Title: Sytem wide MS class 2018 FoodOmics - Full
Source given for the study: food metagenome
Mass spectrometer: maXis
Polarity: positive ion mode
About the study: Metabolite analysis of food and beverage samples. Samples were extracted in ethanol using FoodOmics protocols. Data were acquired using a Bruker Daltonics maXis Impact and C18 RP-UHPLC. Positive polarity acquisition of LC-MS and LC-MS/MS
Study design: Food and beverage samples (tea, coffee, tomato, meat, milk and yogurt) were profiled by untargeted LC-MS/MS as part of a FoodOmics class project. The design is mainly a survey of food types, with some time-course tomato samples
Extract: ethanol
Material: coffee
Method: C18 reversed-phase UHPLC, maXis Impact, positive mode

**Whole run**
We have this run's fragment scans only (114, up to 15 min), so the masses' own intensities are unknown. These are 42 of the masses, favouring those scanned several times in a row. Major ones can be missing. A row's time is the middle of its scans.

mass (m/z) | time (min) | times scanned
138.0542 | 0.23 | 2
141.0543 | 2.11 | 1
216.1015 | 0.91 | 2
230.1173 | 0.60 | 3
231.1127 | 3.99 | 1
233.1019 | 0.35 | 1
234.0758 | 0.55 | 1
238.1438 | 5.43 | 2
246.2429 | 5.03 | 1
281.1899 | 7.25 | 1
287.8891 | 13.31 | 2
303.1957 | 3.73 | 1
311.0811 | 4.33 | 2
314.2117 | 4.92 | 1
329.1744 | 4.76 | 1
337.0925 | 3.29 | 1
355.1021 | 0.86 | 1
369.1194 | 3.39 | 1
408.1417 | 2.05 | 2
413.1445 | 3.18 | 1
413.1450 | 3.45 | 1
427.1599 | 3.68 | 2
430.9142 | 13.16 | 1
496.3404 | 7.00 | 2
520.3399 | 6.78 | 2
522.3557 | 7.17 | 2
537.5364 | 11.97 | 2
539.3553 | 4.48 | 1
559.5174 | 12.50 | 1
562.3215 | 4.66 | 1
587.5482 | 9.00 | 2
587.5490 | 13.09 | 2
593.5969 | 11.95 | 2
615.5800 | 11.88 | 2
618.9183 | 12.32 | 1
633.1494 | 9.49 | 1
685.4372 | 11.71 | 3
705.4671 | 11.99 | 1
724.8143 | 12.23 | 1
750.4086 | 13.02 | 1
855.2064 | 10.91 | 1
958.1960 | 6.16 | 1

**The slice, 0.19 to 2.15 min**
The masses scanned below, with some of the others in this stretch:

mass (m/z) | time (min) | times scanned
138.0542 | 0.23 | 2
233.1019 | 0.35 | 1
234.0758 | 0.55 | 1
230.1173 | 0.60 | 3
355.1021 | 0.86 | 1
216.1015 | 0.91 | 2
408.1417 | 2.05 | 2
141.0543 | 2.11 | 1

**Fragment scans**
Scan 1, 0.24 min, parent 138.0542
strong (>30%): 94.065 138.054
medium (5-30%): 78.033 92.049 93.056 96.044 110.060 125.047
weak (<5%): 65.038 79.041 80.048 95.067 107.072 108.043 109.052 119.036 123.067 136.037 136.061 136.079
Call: The ion is C7H8NO2+. Confidence 1.00. Likely class: Pyridines and derivatives.
Fragment ions: 78.033 C5H4N+ (C2H4O2 lost) | 92.049 C6H6N+ (CH2O2 lost) | 93.056 C6H7N+• | 94.065 C6H8N+ (CO2 lost) | 96.044 C5H6NO+ (C2H2O lost) | 110.060 C6H8NO+ (CO lost) | 125.047 C6H7NO2+• | 138.054 C7H8NO2+ precursor

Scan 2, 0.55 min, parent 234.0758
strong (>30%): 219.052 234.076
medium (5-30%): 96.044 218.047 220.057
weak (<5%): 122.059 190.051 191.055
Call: Ion formula probably C12H12NO4+. Confidence 0.67.
Fragment ions: 96.044 C5H6NO+ | 219.052 C11H9NO4+• | 234.076 C12H12NO4+ precursor
Ranked candidates for C12H11NO4 [M+H]+: Casimiroin, COc1cc(=O)n(C)c2c3c(ccc12)OCO3: 0.23 | none of these: 0.77

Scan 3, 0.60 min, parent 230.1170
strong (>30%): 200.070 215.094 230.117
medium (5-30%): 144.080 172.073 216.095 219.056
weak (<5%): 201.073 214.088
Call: Ion C14H16NO2+, likely [M+H]+ of C14H15NO2; structure open. Confidence 0.98.
Fragment ions: 144.080 C10H10N+ (C4H6O2 lost) | 200.070 C12H10NO2+ (C2H6 lost) | 215.094 C13H13NO2+• | 230.117 C14H16NO2+ precursor

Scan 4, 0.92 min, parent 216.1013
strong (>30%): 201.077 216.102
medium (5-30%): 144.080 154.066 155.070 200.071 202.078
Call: Ion C13H14NO2+, likely [M+H]+ of C13H13NO2; structure open. Confidence 0.82.
Fragment ions: 144.080 C10H10N+ (C3H4O2 lost) | 154.066 C11H8N+ (C2H6O2 lost) | 200.071 C12H10NO2+ (CH4 lost) | 201.077 C12H11NO2+• | 216.102 C13H14NO2+ precursor

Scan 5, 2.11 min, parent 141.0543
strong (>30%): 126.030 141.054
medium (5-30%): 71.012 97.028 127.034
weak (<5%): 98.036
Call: Ion C7H9O3+, likely [M+H]+ of C7H8O3; structure open. Confidence 0.99. Likely class: Pyrans.
Fragment ions: 71.012 C3H3O2+ (C4H6O lost) | 97.028 C5H5O2+ (C2H4O lost) | 126.030 C6H6O3+• | 141.054 C7H9O3+ precursor
Ranked candidates for C7H8O3 [M+H]+: Ethyl maltol, CCc1occc(=O)c1O: 0.24 | 3-Methoxy-2-methyl-4H-pyran-4-one, COc1c(C)occc1=O: 0.14 | 3-ethyl-5-hydroxypyran-4-one, CCc1cocc(O)c1=O: 0.10 | none of these: 0.52

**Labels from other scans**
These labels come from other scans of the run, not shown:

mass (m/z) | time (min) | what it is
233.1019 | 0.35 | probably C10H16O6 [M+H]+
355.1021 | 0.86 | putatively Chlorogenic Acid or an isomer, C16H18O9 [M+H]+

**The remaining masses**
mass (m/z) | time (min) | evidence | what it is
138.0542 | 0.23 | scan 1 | C7H8NO2+
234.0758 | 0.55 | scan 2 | tentatively C12H12NO4+
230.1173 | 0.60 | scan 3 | probably C14H15NO2 [M+H]+
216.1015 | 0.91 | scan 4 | probably C13H13NO2 [M+H]+
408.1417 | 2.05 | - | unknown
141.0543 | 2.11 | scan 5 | probably C7H8O3 [M+H]+